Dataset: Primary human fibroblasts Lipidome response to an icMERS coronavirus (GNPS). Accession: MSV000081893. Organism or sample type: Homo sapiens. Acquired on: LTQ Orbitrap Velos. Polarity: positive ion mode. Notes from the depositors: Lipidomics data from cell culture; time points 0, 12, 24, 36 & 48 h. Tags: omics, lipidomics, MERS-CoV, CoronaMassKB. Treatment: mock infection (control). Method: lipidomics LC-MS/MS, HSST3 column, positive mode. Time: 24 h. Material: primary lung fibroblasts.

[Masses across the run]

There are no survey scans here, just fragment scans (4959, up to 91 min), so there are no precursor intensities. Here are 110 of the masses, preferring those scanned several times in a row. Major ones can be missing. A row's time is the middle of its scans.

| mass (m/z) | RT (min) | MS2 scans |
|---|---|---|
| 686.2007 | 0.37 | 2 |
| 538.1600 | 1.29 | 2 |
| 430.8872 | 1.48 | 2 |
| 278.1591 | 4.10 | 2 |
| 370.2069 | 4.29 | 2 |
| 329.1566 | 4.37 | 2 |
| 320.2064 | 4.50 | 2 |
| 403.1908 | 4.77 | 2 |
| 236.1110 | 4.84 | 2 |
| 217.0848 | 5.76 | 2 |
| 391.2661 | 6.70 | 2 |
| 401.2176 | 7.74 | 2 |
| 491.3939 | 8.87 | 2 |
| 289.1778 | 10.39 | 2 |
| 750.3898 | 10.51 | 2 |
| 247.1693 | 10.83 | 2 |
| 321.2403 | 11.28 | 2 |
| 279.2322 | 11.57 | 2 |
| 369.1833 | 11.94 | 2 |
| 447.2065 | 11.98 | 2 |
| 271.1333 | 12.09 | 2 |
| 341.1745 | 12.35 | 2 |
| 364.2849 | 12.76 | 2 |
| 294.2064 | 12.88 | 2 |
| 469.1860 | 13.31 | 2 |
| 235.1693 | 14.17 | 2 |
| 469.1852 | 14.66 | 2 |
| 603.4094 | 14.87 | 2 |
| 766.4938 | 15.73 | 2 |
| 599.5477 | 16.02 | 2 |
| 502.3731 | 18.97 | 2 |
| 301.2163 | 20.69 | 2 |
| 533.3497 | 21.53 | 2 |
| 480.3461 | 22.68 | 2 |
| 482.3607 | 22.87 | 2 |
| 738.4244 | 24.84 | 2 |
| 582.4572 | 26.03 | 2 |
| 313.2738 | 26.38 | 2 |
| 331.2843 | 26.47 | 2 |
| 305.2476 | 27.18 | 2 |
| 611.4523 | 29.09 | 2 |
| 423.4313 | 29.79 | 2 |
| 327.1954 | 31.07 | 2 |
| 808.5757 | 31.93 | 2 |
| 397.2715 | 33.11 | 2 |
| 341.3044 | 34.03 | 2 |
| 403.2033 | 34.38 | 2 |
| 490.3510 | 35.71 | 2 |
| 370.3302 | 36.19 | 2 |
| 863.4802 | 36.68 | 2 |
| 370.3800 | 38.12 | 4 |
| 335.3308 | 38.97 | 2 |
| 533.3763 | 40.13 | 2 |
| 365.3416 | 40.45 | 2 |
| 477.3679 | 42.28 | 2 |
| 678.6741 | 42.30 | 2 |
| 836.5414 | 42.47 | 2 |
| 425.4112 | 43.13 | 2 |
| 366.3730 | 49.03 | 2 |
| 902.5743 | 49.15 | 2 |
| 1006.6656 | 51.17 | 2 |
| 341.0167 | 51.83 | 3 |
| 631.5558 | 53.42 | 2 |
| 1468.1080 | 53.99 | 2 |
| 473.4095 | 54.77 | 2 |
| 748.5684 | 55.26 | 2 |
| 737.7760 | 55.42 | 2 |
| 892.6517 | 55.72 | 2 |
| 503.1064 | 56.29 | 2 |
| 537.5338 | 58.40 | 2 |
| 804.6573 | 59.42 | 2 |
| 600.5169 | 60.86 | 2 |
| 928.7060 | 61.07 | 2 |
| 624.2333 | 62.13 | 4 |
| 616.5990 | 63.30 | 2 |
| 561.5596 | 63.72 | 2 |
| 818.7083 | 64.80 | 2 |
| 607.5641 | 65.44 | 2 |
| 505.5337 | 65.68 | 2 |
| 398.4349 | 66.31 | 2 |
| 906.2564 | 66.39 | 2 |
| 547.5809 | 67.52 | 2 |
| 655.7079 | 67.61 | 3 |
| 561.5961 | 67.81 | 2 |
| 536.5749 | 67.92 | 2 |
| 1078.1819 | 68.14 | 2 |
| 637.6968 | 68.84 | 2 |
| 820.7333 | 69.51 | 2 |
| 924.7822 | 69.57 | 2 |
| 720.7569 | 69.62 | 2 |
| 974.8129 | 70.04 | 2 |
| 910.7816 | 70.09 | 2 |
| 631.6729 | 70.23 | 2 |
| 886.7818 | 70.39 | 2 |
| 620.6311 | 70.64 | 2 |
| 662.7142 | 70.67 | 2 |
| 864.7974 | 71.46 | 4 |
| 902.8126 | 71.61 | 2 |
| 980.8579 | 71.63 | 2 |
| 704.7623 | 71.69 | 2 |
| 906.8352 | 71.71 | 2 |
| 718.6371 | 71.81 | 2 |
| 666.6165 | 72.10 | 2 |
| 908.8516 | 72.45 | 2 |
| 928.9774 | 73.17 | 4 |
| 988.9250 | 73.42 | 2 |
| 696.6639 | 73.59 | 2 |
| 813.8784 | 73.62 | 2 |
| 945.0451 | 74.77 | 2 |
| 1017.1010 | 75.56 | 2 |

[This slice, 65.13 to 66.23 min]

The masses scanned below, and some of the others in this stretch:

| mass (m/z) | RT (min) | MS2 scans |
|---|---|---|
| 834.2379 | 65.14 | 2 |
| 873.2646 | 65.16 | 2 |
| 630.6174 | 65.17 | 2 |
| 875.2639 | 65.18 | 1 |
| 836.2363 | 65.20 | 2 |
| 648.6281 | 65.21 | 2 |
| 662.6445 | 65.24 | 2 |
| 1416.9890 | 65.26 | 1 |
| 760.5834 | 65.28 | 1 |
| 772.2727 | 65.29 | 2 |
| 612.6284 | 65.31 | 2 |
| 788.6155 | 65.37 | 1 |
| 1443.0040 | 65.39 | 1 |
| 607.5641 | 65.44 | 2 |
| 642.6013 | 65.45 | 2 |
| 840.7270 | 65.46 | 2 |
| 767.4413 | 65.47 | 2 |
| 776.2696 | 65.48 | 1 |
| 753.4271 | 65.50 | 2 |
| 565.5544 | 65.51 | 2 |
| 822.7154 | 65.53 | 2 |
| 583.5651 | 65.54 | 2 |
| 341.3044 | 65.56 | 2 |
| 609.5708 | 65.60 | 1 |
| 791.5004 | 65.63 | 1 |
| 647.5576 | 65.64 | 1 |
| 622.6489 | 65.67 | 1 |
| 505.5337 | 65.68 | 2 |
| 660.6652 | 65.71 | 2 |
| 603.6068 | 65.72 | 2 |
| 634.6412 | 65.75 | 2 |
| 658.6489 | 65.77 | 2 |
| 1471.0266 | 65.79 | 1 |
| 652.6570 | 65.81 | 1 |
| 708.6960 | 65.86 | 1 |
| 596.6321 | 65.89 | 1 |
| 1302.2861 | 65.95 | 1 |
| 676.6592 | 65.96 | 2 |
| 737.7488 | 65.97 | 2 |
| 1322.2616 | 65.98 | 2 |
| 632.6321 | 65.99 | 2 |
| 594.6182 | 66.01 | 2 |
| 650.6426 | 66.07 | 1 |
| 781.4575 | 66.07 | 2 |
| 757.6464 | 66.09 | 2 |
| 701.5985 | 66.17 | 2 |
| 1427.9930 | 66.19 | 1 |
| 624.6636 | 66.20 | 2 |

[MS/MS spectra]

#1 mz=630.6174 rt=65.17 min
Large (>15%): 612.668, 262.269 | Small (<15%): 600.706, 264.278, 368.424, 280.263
Best ion formula, uncertain: C42H80NO2+. A better scan would help confirm this. Much of the strong signal is not assigned to this ion.

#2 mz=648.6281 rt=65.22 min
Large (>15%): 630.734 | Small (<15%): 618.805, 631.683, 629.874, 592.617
The ion is C42H82NO3+. A better scan would help confirm this.

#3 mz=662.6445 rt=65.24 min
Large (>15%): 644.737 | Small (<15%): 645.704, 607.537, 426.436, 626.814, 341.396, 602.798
The ion is C43H84NO3+. A better scan would help confirm this.

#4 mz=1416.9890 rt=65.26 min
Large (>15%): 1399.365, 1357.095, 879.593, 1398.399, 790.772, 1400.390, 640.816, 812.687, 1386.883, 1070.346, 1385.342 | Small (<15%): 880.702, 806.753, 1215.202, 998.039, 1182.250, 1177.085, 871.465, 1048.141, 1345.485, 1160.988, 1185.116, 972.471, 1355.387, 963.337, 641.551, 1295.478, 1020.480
Best ion formula, uncertain: C77H144NO17P2+. A better scan would help confirm this. Much of the strong signal is not assigned to this ion.

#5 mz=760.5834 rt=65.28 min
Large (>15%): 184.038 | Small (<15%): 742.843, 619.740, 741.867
Probably PC 34:1, C42H82NO8P, as [M+H]+. Estimated probability 0.84.

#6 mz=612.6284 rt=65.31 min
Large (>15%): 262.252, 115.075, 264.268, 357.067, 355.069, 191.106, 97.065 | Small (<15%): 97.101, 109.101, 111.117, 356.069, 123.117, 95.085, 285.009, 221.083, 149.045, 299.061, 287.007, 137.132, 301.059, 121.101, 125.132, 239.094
Fragments with one fitting formula: 111.117 C8H15+, 97.101 C7H13+. Formula: undetermined. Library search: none.

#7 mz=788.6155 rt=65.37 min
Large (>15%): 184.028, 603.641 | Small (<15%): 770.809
Best ion formula, uncertain: C44H87NO8P+. Estimated probability 0.61.
Fragment ions:
  603.641 C42H83O+ loss of C2H4NO7P

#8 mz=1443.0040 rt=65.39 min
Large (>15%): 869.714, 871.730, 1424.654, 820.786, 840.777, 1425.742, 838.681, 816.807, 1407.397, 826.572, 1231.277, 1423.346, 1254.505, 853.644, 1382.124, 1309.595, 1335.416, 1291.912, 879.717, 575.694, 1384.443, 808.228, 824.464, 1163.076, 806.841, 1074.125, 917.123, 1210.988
Best ion formula, uncertain: C79H146NO17P2+. A better scan would help confirm this. Much of the strong signal is not assigned to this ion.

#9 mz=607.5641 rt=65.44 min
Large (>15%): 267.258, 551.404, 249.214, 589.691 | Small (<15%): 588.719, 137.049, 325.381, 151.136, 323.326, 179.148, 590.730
The ion is C39H75O4+. A better scan would help confirm this.

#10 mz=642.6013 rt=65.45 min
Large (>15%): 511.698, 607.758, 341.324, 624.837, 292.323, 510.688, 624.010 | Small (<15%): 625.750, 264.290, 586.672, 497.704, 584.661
Best ion formula, uncertain: C39H80NO5+. A better scan would help confirm this. Much of the strong signal is not assigned to this ion.

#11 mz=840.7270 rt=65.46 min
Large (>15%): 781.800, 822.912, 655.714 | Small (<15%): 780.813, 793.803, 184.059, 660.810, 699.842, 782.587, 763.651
Best ion formula, uncertain: C50H98NO8+. Another ion of the same compound would help confirm this. Much of the strong signal is not assigned to this ion.

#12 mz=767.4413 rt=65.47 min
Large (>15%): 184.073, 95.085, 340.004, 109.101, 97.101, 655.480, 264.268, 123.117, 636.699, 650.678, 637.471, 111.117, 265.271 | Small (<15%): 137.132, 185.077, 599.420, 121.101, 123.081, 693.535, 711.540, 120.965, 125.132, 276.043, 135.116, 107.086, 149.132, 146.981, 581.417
Fragments with one fitting formula: 149.132 C11H17+, 125.132 C9H17+, 111.117 C8H15+, 107.086 C8H11+, 97.101 C7H13+. Formula: undetermined. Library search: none.

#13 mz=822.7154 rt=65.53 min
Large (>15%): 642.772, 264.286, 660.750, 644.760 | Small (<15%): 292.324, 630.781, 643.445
The ion is C50H96NO7+. A better scan would help confirm this. Much of the strong signal is not assigned to this ion.

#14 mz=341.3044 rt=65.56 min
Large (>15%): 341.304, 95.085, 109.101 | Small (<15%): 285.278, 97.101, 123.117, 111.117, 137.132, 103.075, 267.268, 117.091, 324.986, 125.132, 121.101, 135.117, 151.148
Probably MG 18:0, C21H42O4, as [M+H-H2O]+. Estimated probability 0.82.
Fragment ions:
  95.085 C7H11+
  97.101 C7H13+
  103.075 C5H11O2+
  109.101 C8H13+
  111.117 C8H15+
  117.091 C6H13O2+
  121.101 C9H13+
  123.117 C9H15+
  125.132 C9H17+
  135.117 C10H15+
  137.132 C10H17+
  151.148 C11H19+ loss of C10H22O3
  267.268 C18H35O+ loss of C3H6O2
  285.278 C18H37O2+ loss of C3H4O
  341.304 C21H41O3+ (precursor)

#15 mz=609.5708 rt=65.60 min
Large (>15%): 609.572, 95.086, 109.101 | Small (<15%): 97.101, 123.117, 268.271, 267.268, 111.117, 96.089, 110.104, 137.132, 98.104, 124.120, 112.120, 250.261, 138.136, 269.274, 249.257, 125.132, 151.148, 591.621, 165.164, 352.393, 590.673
Best ion formula, uncertain: C39H75O4+. What was isolated is the M+2 isotope of that ion. Estimated probability 0.53.

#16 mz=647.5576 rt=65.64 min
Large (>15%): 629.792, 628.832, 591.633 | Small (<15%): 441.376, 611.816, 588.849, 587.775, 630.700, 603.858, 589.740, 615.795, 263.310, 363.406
The ion is C39H76NaO5+. A better scan would help confirm this.

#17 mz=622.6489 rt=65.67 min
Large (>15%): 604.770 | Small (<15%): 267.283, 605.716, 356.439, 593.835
Best ion formula, uncertain: C41H84NO2+. A better scan would help confirm this.

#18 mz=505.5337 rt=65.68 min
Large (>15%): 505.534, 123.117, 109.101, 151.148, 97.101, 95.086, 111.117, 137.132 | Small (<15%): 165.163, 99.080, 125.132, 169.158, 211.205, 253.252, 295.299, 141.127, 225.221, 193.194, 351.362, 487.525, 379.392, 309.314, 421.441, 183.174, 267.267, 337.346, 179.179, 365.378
Ion C35H69O+, likely [M+H]+ of C35H68O; structure open. Estimated probability 0.88.
Fragment ions:
  95.086 C7H11+
  97.101 C7H13+
  99.080 C6H11O+
  109.101 C8H13+
  111.117 C8H15+
  123.117 C9H15+
  125.132 C9H17+
  137.132 C10H17+
  141.127 C9H17O+
  151.148 C11H19+
  165.163 C12H21+
  169.158 C11H21O+
  179.179 C13H23+
  183.174 C12H23O+
  193.194 C14H25+
  211.205 C14H27O+
  225.221 C15H29O+
  253.252 C17H33O+
  267.267 C18H35O+
  295.299 C20H39O+
  309.314 C21H41O+ loss of C14H28
  337.346 C23H45O+ loss of C12H24
  351.362 C24H47O+ loss of C11H22
  365.378 C25H49O+ loss of C10H20
  379.392 C26H51O+ loss of C9H18
  421.441 C29H57O+ loss of C6H12
  487.525 C35H67+ loss of H2O
  505.534 C35H69O+ (precursor)
Structure candidates for C35H68O [M+H]+, most likely first:
  pentatriacont-26-en-2-one, CCCCCCCCC=CCCCCCCCCCCCCCCCCCCCCCCCC(C)=O, p=7%
  pentatriacont-9-en-18-one, CCCCCCCCC=CCCCCCCCC(=O)CCCCCCCCCCCCCCCCC, p=6%
  other, p=87%

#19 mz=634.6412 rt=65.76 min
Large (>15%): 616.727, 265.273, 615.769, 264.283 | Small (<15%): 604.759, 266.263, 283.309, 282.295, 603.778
Best ion formula, uncertain: C42H82NO2+. What was isolated is the M+2 isotope of that ion.

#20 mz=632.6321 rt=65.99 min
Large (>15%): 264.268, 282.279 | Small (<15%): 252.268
Cer 18:1;O2/24:0, C42H83NO3, [M+H-H2O]+; ceramide by its class-specific fragments.
Fragment ions:
  252.268 C17H34N+
  264.268 C18H34N+
  282.279 C18H36NO+

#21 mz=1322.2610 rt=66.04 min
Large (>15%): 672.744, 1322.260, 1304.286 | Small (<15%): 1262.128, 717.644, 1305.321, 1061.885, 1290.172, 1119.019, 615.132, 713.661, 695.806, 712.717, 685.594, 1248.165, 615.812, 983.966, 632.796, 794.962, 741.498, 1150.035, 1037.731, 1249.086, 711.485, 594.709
Best ion formula, uncertain: C84H166N2NaO6+. Another ion of the same compound would help confirm this. Much of the strong signal is not assigned to this ion.

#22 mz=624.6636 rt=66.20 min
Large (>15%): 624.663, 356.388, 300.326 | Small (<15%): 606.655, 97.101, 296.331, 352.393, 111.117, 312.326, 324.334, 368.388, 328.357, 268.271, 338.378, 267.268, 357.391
C41H86NO2+ fits the precursor's mass; [M+H]+ of C41H85NO2. Structure not assigned.
Fragment ions:
  97.101 C7H13+
  111.117 C8H15+
  267.268 C18H35O+
  296.331 C20H42N+
  300.326 C19H42NO+
  312.326 C20H42NO+
  328.357 C21H46NO+
  338.378 C23H48N+
  352.393 C24H50N+
  356.388 C23H50NO+
  368.388 C24H50NO+
  606.655 C41H84NO+ loss of H2O
  624.663 C41H86NO2+ (precursor)

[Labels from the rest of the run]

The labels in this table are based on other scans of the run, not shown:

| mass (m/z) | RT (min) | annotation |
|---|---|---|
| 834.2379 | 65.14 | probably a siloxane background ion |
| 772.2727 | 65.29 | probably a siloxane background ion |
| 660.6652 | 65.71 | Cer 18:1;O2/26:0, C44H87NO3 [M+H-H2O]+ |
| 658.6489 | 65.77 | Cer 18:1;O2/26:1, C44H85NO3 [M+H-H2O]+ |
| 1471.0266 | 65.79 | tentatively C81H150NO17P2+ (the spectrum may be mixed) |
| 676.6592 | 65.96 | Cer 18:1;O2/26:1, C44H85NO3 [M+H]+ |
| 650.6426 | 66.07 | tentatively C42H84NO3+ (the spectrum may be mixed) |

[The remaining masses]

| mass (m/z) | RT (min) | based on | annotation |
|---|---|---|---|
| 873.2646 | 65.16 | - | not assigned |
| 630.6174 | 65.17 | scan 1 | tentatively C42H80NO2+ (the spectrum may be mixed) |
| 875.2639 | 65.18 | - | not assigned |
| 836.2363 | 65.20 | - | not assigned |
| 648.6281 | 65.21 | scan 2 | probably C42H82NO3+ |
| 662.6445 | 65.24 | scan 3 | probably C43H84NO3+ |
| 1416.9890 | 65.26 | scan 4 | tentatively C77H144NO17P2+ (the spectrum may be mixed) |
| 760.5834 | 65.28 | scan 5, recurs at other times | likely PC 34:1, C42H82NO8P [M+H]+ (perhaps background, or a peak's tail) |
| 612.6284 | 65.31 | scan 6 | not assigned |
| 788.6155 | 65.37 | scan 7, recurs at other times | tentatively C44H87NO8P+ (perhaps background, or a peak's tail) |
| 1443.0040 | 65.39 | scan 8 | tentatively C79H146NO17P2+ (the spectrum may be mixed) |
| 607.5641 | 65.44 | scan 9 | probably C39H75O4+ |
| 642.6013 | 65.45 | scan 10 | tentatively C39H80NO5+ (the spectrum may be mixed) |
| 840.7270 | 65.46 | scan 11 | tentatively C50H98NO8+ (the spectrum may be mixed) |
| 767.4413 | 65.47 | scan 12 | not assigned |
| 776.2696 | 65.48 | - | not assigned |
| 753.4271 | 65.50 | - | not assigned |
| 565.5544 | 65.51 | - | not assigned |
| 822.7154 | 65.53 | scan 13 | probably C50H96NO7+ (the spectrum may be mixed) |
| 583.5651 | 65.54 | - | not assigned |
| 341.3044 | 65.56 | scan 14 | likely MG 18:0, C21H42O4 [M+H-H2O]+ |
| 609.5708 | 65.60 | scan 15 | perhaps an isotope peak of C39H75O4+ |
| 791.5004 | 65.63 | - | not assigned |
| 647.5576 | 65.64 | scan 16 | probably C39H76NaO5+ |
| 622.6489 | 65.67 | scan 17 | tentatively C41H84NO2+ |
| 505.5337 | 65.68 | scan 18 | probably C35H68O [M+H]+ |
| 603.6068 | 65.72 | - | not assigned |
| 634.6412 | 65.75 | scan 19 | perhaps an isotope peak of C42H82NO2+ |
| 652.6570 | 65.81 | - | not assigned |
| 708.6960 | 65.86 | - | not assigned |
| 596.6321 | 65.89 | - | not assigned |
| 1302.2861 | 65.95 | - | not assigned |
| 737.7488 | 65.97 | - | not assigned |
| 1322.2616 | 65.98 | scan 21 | tentatively C84H166N2NaO6+ (the spectrum may be mixed) |
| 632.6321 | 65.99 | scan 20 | Cer 18:1;O2/24:0, C42H83NO3 [M+H-H2O]+ |
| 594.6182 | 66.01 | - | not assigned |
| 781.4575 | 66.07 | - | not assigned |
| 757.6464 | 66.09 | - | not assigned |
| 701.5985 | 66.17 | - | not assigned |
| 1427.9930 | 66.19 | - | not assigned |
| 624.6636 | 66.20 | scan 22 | probably C41H85NO2 [M+H]+ |